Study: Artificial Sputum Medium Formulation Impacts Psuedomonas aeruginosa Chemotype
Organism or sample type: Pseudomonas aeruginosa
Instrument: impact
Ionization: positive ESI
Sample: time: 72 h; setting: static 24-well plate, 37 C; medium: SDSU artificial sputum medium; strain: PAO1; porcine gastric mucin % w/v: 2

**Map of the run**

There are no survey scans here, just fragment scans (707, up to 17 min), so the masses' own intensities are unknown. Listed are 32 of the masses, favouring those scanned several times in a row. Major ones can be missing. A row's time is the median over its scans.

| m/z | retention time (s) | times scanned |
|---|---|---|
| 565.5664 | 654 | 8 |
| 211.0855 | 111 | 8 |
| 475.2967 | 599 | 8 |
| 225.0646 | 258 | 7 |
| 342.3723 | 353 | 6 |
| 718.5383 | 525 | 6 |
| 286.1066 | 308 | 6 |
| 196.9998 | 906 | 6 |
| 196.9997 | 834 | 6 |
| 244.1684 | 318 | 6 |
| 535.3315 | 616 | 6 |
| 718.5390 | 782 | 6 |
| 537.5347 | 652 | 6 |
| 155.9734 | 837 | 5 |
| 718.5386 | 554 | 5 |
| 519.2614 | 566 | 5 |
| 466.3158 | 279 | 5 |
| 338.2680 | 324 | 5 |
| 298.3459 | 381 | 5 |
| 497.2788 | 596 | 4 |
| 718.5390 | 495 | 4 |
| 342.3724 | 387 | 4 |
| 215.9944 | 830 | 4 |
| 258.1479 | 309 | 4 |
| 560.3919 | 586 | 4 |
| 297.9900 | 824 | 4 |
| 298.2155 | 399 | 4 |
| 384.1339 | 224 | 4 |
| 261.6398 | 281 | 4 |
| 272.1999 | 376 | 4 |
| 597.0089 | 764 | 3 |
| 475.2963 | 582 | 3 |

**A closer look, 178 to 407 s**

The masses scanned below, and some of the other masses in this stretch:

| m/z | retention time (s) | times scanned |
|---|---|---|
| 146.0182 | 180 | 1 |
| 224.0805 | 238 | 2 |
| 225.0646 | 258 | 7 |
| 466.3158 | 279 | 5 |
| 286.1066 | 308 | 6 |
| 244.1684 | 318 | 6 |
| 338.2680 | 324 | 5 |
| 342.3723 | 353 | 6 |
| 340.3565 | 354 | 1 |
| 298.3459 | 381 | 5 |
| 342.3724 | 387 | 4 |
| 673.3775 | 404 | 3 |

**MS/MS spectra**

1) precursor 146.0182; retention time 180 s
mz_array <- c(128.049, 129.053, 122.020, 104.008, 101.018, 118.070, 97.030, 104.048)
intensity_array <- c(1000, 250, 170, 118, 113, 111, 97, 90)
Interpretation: Mass differences fit C2H2O to 104.008.

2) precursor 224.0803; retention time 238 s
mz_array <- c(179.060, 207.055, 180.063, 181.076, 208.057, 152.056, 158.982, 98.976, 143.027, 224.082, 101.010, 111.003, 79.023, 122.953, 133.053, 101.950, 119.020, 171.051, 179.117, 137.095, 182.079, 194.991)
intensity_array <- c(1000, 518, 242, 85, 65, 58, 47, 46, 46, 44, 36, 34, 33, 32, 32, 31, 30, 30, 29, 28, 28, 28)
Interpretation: Mass differences fit NH3 to 207.055, CH3NO to 179.060. Likely phenazine-1-carboxamide, NC(=O)c1cccc2nc3ccccc3nc12 (C13H9N3O, [M+H]+). A better scan would help confirm this. Confidence 0.90.
Chance of each structure for C13H9N3O [M+H]+:
0.90 phenazine-1-carboxamide, NC(=O)c1cccc2nc3ccccc3nc12
0.10 something else

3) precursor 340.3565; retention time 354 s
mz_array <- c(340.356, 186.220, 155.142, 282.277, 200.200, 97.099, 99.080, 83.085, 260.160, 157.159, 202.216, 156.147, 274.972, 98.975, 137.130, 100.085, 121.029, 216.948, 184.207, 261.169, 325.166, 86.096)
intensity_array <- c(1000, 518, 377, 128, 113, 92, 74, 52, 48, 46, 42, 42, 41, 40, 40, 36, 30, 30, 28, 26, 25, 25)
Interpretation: Fragments: 282.277 C18H36NO+, 186.220 C12H28N+, 155.142 C10H19O+. Best ion formula, uncertain: C22H46NO+. Confidence 0.80.

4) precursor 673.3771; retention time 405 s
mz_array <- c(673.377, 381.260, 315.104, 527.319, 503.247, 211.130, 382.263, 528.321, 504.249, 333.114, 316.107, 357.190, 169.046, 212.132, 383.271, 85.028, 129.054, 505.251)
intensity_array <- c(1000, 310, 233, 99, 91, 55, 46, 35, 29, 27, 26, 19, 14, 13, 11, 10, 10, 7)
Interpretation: Mass differences fit C6H10O4 to 527.319. Fragment formulas: 357.190 C18H29O7+, 315.104 C12H20NaO8+, 211.130 C10H20NaO3+, 169.046 C6H10NaO4+. [M+Na]+ of C32H58O13; a weak lead is Rha-Rha-C10-C10, CCCCCCCC(CC(=O)O)OC(=O)CC(CCCCCCC)OC1OC(C)C(O)C(O)C1OC1OC(C)C(O)C(O)C1O or something close to it. Confidence 0.67.

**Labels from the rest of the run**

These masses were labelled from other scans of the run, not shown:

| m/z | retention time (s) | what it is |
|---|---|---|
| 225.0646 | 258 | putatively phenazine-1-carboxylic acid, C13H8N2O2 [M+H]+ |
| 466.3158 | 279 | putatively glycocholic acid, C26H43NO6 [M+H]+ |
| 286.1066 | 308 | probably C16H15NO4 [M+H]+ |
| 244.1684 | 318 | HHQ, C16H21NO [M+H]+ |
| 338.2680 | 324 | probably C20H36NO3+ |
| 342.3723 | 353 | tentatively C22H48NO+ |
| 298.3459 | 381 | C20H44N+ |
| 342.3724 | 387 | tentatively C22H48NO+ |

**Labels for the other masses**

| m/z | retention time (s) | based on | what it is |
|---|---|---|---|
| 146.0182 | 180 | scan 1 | unlabelled |
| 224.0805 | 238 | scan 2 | likely phenazine-1-carboxamide, C13H9N3O [M+H]+ |
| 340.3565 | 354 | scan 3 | tentatively C22H46NO+ |
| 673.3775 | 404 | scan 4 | tentatively Rha-Rha-C10-C10 or an isomer, C32H58O13 [M+Na]+ |